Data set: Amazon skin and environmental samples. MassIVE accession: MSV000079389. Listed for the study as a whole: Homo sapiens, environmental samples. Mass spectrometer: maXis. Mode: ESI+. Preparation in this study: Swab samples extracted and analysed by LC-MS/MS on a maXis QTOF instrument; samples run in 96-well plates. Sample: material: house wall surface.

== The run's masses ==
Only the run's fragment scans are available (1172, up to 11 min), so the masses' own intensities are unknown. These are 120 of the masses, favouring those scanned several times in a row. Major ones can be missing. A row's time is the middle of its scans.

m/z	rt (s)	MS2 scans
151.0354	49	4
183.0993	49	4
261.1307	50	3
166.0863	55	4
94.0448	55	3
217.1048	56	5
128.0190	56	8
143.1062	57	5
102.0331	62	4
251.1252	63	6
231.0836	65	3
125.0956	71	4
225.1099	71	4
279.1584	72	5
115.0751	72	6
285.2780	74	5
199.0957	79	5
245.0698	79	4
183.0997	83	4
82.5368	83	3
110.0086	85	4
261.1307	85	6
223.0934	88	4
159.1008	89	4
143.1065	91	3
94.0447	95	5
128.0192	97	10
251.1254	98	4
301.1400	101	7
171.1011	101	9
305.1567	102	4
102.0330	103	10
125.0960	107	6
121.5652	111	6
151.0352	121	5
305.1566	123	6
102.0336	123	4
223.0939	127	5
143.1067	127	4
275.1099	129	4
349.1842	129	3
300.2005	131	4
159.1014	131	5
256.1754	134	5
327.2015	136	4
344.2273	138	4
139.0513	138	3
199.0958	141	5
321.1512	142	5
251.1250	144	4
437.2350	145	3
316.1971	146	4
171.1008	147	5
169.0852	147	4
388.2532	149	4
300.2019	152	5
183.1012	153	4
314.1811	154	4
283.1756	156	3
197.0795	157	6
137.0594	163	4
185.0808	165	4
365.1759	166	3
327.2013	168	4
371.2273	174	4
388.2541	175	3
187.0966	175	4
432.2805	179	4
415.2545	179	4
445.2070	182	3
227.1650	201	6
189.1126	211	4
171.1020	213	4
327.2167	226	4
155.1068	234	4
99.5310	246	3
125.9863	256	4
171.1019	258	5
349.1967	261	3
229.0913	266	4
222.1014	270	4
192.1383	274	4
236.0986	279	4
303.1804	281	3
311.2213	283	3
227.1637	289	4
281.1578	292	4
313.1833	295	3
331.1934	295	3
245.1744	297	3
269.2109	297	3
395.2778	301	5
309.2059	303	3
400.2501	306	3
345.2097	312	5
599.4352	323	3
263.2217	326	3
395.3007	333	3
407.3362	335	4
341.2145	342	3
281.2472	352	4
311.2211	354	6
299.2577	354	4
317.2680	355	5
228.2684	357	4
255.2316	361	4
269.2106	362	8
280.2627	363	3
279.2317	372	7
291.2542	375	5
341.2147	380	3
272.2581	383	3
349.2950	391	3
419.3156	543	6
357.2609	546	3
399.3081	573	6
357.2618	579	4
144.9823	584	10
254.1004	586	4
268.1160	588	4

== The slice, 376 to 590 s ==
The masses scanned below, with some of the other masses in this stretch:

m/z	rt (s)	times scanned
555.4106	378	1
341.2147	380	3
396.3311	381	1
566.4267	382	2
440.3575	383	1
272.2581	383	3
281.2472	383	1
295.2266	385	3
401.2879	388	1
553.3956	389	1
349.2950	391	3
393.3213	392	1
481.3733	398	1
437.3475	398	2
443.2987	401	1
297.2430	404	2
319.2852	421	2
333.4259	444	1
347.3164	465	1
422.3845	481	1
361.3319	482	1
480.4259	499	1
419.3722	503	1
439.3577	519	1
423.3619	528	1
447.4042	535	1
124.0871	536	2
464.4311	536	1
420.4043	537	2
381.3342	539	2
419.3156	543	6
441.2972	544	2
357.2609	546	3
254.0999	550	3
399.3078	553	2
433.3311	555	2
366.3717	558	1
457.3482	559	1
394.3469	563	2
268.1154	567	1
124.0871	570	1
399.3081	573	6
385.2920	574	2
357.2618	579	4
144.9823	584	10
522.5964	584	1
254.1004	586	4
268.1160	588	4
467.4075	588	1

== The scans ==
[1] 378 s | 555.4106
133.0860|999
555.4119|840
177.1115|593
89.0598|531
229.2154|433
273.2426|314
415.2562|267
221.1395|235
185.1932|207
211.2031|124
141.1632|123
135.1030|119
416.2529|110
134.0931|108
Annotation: Ion C28H59O10+, likely [M+H]+ of C28H58O10; structure open. Class: Organooxygen compounds.
Fragment ions: 89.0598: C4H9O2+; 133.0860: C6H13O3+; 141.1632: C10H21+; 177.1115: C8H17O4+; 221.1395: C10H21O5+; 229.2154: C14H29O2+; 273.2426: C16H33O3+; 415.2562: C18H39O10+; 555.4119: precursor
Chance of each structure for C28H58O10 [M+H]+: CCCCCCCCCCOCCOCCOCCOCCOCCOCCOCCOCCOCCO, p=0.27; not listed, p=0.73

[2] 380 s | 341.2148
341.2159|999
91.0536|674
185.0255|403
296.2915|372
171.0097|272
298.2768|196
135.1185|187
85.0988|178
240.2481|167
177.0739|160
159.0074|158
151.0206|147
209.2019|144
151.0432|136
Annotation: Tentative composition C19H33O3S+.

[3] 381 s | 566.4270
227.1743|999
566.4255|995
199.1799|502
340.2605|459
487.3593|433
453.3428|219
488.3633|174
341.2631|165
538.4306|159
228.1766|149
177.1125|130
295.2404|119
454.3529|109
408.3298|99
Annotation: Ion C30H56N5O5+, likely [M+H]+ of C30H55N5O5; structure open. Class: Carboxylic acids and derivatives.
Fragment ions: 199.1799: C11H23N2O+; 295.2404: C22H31+; 340.2605: C18H34N3O3+; 453.3428: C24H45N4O4+; 538.4306: C29H56N5O4+ (CO lost); 566.4255: precursor
Chance of each structure for C30H55N5O5 [M+H]+: CC(C)CC1NC(=O)C(CC(C)C)NC(=O)C(CC(C)C)NC(=O)C(CC(C)C)NC(=O)C(CC(C)C)NC1=O, p=0.19; Viscumamide, CCC(C)C1NC(=O)C(CC(C)C)NC(=O)C(C(C)CC)NC(=O)C(CC(C)C)NC(=O)C(CC(C)C)NC1=O, p=0.13; Clavatustide C, CCC(C)C1NC(=O)C(CC(C)C)NC(=O)C(CC(C)C)NC(=O)C(CC(C)C)NC(=O)C(C(C)CC)NC1=O, p=0.07; Cyclo-(L-Ile-Leu-Leu-Leu-Leu), CCC(C)C1NC(=O)C(CC(C)C)NC(=O)C(CC(C)C)NC(=O)C(CC(C)C)NC(=O)C(CC(C)C)NC1=O, p=0.07; not listed, p=0.54

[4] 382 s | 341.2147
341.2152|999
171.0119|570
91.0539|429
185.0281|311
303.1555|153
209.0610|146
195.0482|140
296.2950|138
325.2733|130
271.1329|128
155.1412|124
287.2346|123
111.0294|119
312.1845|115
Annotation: Tentative composition C19H33O3S+.

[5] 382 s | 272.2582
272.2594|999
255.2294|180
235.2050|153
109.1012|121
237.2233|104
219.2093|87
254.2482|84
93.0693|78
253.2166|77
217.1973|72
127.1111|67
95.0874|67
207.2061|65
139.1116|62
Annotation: The ion is C16H34NO2+.

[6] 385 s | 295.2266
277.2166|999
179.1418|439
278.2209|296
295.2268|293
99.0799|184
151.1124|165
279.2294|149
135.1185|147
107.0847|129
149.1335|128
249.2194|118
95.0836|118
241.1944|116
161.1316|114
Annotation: The ion is C18H31O3+. A better scan would help confirm this.
Fragment ions: 99.0799: C6H11O+; 107.0847: C8H11+; 149.1335: C11H17+; 151.1124: C10H15O+; 161.1316: C12H17+; 241.1944: C18H25+ (3 H2O lost); 277.2166: C18H29O2+ (H2O lost); 295.2268: precursor

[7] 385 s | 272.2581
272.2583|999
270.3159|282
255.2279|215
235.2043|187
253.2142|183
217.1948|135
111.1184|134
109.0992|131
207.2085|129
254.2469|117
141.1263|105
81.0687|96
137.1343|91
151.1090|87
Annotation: The ion is C16H34NO2+. A better scan would help confirm this.

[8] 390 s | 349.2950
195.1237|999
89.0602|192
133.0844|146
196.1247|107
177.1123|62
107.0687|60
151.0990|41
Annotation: Ion C19H41O5+, likely [M+H]+ of C19H40O5; structure open. A better scan would help confirm this.
Fragment ions: 195.1237: C8H19O5+
Chance of each structure for C19H40O5 [M+H]+: 2-[2-[2-(2-undecoxyethoxy)ethoxy]ethoxy]ethanol, CCCCCCCCCCCOCCOCCOCCOCCO, p=0.30; 2-[2-[2-[2-(3-methyldecoxy)ethoxy]ethoxy]ethoxy]ethanol, CCCCCCCC(C)CCOCCOCCOCCOCCO, p=0.06; 2-[2-[2-[2-(2-methyldecoxy)ethoxy]ethoxy]ethoxy]ethanol, CCCCCCCCC(C)COCCOCCOCCOCCO, p=0.04; 2-[2-[2-(2-undecan-5-yloxyethoxy)ethoxy]ethoxy]ethanol, CCCCCCC(CCCC)OCCOCCOCCOCCO, p=0.03; 2-[2-[2-[2-(4-methyldecoxy)ethoxy]ethoxy]ethoxy]ethanol, CCCCCCC(C)CCCOCCOCCOCCOCCO, p=0.03; not listed, p=0.54

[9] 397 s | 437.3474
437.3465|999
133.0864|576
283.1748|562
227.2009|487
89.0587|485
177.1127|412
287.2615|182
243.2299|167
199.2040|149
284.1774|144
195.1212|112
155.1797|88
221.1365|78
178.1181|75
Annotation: Ion C23H49O7+, likely [M+H]+ of C23H48O7; structure open. Class: Organooxygen compounds.
Fragment ions: 89.0587: C4H9O2+; 133.0864: C6H13O3+; 155.1797: C11H23+; 177.1127: C8H17O4+; 227.2009: C14H27O2+; 283.1748: C12H27O7+; 437.3465: precursor
Chance of each structure for C23H48O7 [M+H]+: CCCCCCCCCCCOCCOCCOCCOCCOCCOCCO, p=0.40; not listed, p=0.60

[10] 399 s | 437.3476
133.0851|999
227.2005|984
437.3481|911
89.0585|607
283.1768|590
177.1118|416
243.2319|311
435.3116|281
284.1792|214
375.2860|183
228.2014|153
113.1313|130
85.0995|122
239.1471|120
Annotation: Tentative composition C23H49O7+. A better scan would help confirm this.
Fragment ions: 133.0851: C6H13O3+; 177.1118: C8H17O4+; 227.2005: C14H27O2+; 243.2319: C15H31O2+; 283.1768: C12H27O7+; 437.3481: precursor
Chance of each structure for C23H48O7 [M+H]+: CCCCCCC(CCCC)OCCOCCOCCOCCOCCOCCO, p=0.13; CCCCCCCCCCCOCCOCCOCCOCCOCCOCCO, p=0.09; CCCCCCOCCOCCOCCOCC(O)COCCOCCCCCC, p=0.06; 1,3-bis[2-(2-hexoxyethoxy)ethoxy]propan-2-ol, CCCCCCOCCOCCOCC(O)COCCOCCOCCCCCC, p=0.04; CCCCCCCCCCCCOCC(O)COCCOCCOCCOCCO, p=0.04; not listed, p=0.64

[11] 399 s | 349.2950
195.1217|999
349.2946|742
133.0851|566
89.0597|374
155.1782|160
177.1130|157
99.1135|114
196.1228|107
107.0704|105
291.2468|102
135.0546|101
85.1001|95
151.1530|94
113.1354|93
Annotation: Tentative composition C19H41O5+. Class: Organooxygen compounds.
Fragment ions: 85.1001: C6H13+; 107.0704: C4H11O3+; 195.1217: C8H19O5+; 349.2946: precursor
Chance of each structure for C19H40O5 [M+H]+: 2-[2-[2-(2-undecoxyethoxy)ethoxy]ethoxy]ethanol, CCCCCCCCCCCOCCOCCOCCOCCO, p=0.18; 2-[2-[2-[2-(3-methyldecoxy)ethoxy]ethoxy]ethoxy]ethanol, CCCCCCCC(C)CCOCCOCCOCCOCCO, p=0.05; 2-[2-[2-[2-(2-methyldecoxy)ethoxy]ethoxy]ethoxy]ethanol, CCCCCCCCC(C)COCCOCCOCCOCCO, p=0.05; 2-[2-[2-[2-(2-ethylnonoxy)ethoxy]ethoxy]ethoxy]ethanol, CCCCCCCC(CC)COCCOCCOCCOCCO, p=0.03; 2-[2-[2-[2-(4-methyldecoxy)ethoxy]ethoxy]ethoxy]ethanol, CCCCCCC(C)CCCOCCOCCOCCOCCO, p=0.03; not listed, p=0.66

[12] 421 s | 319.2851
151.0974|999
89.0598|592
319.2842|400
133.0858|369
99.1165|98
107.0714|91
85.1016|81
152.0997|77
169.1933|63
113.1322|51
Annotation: Level 2: Triethylene Glycol Monododecyl Ether | C18H38O4 | [M+H]+ | O(CCO)CCOCCOCCCCCCCCCCCC Chain, branch and double-bond positions are not determined.
Fragment ions: 85.1016: C6H13+; 99.1165: C7H15+; 113.1322: C8H17+; 151.0974: C6H15O4+; 319.2842: precursor

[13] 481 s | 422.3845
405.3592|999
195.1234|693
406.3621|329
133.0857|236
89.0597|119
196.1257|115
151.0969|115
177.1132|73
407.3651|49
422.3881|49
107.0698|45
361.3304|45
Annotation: Tentatively 2-[2-[2-(2-pentadecoxyethoxy)ethoxy]ethoxy]ethanol, CCCCCCCCCCCCCCCOCCOCCOCCOCCO or a related isomer (C23H48O5, [M+NH4]+). Class: Organooxygen compounds.
Fragment ions: 107.0698: C4H11O3+; 151.0969: C6H15O4+; 195.1234: C8H19O5+; 361.3304: C21H45O4+ (C2H7NO lost); 405.3592: C23H49O5+ (NH3 lost); 422.3881: precursor

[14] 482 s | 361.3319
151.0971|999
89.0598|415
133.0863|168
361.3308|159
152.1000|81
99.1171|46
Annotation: Tentatively 2-[2-(2-pentadecoxyethoxy)ethoxy]ethanol, CCCCCCCCCCCCCCCOCCOCCOCCO or a related isomer (C21H44O4, [M+H]+). Class: Organooxygen compounds.
Fragment ions: 99.1171: C7H15+; 151.0971: C6H15O4+; 361.3308: precursor

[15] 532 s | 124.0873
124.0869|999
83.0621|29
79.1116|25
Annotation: The ion is C6H10N3+. A better scan would help confirm this.

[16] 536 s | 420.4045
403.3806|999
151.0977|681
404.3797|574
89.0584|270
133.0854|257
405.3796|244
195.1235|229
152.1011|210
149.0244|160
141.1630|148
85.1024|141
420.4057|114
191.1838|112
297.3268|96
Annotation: Tentative composition C24H54NO4+. A better scan would help confirm this.

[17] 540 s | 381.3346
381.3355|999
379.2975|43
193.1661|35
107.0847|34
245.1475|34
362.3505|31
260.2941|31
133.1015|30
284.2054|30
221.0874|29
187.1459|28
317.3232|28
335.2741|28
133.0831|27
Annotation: Tentative composition C22H46NaO3+. Another ion of the same compound would help confirm this.

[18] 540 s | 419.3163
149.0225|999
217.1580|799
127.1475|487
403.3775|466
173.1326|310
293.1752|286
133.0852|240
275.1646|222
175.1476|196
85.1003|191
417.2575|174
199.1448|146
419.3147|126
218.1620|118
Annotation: Tentative composition C26H43O4+. Class: Benzene and substituted derivatives.
Fragment ions: 85.1003: C6H13+; 127.1475: C9H19+; 149.0225: C8H5O3+; 173.1326: C13H17+; 175.1476: C13H19+; 217.1580: C15H21O+; 275.1646: C17H23O3+; 293.1752: C17H25O4+; 419.3147: precursor

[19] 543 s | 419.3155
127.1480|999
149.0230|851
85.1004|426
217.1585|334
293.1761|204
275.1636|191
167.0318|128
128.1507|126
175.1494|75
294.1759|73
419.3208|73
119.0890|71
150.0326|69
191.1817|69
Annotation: Tentatively Diisononyl phthalate, CC(C)CCCCCCOC(=O)c1ccccc1C(=O)OCCCCCCC(C)C or a related isomer (C26H42O4, [M+H]+). Class: Benzene and substituted derivatives.
Fragment ions: 85.1004: C6H13+; 127.1480: C9H19+; 149.0230: C8H5O3+; 217.1585: C15H21O+; 275.1636: C17H23O3+; 293.1761: C17H25O4+
Chance of each structure for C26H42O4 [M+H]+: Diisononyl phthalate, CC(C)CCCCCCOC(=O)c1ccccc1C(=O)OCCCCCCC(C)C, p=0.41; Bis(3,5,5-trimethylhexyl) phthalate, CC(CCOC(=O)c1ccccc1C(=O)OCCC(C)CC(C)(C)C)CC(C)(C)C, p=0.06; Di(2,6-dimethyl-4-heptyl) phthalate, CC(C)CC(CC(C)C)OC(=O)c1ccccc1C(=O)OC(CC(C)C)CC(C)C, p=0.03; bis(4,6-dimethylheptyl) benzene-1,2-dicarboxylate, CC(C)CC(C)CCCOC(=O)c1ccccc1C(=O)OCCCC(C)CC(C)C, p=0.03; not listed, p=0.47

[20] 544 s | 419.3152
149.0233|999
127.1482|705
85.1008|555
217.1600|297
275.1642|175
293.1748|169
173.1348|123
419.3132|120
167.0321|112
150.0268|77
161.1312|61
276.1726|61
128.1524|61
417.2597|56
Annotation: Tentatively Diisononyl phthalate, CC(C)CCCCCCOC(=O)c1ccccc1C(=O)OCCCCCCC(C)C or a related isomer (C26H42O4, [M+H]+). Class: Benzene and substituted derivatives.
Fragment ions: 85.1008: C6H13+; 127.1482: C9H19+; 149.0233: C8H5O3+; 217.1600: C15H21O+; 275.1642: C17H23O3+; 293.1748: C17H25O4+; 419.3132: precursor
Chance of each structure for C26H42O4 [M+H]+: Diisononyl phthalate, CC(C)CCCCCCOC(=O)c1ccccc1C(=O)OCCCCCCC(C)C, p=0.41; Bis(3,5,5-trimethylhexyl) phthalate, CC(CCOC(=O)c1ccccc1C(=O)OCCC(C)CC(C)(C)C)CC(C)(C)C, p=0.06; Di(2,6-dimethyl-4-heptyl) phthalate, CC(C)CC(CC(C)C)OC(=O)c1ccccc1C(=O)OC(CC(C)C)CC(C)C, p=0.03; bis(4,6-dimethylheptyl) benzene-1,2-dicarboxylate, CC(C)CC(C)CCCOC(=O)c1ccccc1C(=O)OCCCC(C)CC(C)C, p=0.03; not listed, p=0.47

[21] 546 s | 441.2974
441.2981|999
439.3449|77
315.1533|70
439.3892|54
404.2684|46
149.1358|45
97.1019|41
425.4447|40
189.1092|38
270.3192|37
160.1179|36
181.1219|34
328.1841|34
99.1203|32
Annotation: Comes out with scan 19, and together they fit one molecule, C26H42O4, as [M+H]+ there and [M+Na]+ here. That would make the ion C26H42NaO4+.

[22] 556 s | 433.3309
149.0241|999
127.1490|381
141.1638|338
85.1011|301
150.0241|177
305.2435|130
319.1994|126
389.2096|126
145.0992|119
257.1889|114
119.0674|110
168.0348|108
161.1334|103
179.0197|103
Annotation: The ion is C27H45O4+.
Fragment ions: 85.1011: C6H13+; 127.1490: C9H19+; 141.1638: C10H21+; 149.0241: C8H5O3+; 161.1334: C12H17+; 257.1889: C18H25O+

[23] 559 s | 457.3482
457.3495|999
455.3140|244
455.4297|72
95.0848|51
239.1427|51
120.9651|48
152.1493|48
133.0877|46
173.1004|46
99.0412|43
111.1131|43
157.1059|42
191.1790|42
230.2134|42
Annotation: By mass alone: 95.0848 C7H11+. Formula: undetermined. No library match.

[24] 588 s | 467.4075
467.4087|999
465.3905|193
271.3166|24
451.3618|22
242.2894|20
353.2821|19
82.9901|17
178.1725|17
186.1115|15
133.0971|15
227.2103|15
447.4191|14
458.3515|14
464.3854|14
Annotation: By mass alone: 133.0971 C5H13N2O2+. Formula: undetermined. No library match.

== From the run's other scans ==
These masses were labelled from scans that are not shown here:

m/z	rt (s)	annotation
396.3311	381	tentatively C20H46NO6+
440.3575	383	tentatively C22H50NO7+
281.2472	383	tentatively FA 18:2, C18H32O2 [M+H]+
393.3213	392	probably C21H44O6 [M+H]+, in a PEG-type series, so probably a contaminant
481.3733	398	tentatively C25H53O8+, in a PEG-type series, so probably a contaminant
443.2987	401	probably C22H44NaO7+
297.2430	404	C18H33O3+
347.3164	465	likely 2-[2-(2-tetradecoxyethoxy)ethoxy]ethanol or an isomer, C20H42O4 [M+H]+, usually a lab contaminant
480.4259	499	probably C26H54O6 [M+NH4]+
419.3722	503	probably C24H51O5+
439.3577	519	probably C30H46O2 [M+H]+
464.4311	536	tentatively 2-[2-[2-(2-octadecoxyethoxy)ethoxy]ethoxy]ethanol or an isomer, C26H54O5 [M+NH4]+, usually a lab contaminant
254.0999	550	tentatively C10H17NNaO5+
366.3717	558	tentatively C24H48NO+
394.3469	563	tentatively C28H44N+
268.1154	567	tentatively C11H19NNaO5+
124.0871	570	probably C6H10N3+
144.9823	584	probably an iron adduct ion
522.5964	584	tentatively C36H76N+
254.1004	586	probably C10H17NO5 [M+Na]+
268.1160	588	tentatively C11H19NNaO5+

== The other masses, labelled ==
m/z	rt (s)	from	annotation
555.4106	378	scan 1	probably C28H58O10 [M+H]+
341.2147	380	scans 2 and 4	tentatively C19H33O3S+
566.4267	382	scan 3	probably C30H55N5O5 [M+H]+
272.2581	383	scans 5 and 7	probably C16H34NO2+
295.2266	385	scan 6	probably C18H31O3+
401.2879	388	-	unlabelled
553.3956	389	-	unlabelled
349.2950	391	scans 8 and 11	probably C19H40O5 [M+H]+, in a PEG-type series, so probably a contaminant
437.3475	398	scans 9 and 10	probably C23H48O7 [M+H]+, in a PEG-type series, so probably a contaminant
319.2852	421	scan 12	putatively Triethylene Glycol Monododecyl Ether or an isomer, C18H38O4 [M+H]+, usually a lab contaminant
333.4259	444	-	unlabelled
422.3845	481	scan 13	tentatively 2-[2-[2-(2-pentadecoxyethoxy)ethoxy]ethoxy]ethanol or an isomer, C23H48O5 [M+NH4]+, usually a lab contaminant
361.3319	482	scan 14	tentatively 2-[2-(2-pentadecoxyethoxy)ethoxy]ethanol or an isomer, C21H44O4 [M+H]+, usually a lab contaminant
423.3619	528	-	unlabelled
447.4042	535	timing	probably [M+H]+ of the molecule that gives 464.4311 (C26H54O5), usually a lab contaminant
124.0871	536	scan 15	probably C6H10N3+
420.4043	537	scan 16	tentatively C24H54NO4+
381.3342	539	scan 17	tentatively C22H46NaO3+
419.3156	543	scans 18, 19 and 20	tentatively Diisononyl phthalate or an isomer, C26H42O4 [M+H]+, usually a lab contaminant
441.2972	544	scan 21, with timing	probably [M+Na]+ of the molecule that gives 419.3156 (tentatively Diisononyl phthalate or an isomer), usually a lab contaminant
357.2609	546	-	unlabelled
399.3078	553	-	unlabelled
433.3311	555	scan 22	C27H45O4+
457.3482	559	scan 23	unlabelled
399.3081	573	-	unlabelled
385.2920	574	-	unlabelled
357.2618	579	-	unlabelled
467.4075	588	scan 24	unlabelled

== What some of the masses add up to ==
- At 536 s, 2 masses probably come from one molecule, tentatively 2-[2-[2-(2-octadecoxyethoxy)ethoxy]ethoxy]ethanol or an isomer (C26H54O5), usually a lab contaminant: 464.4311 [M+NH4]+ and 447.4042 [M+H]+.
- At 543 s, 2 masses probably come from one molecule, tentatively Diisononyl phthalate or an isomer (C26H42O4), usually a lab contaminant: 419.3156 [M+H]+ and 441.2972 [M+Na]+.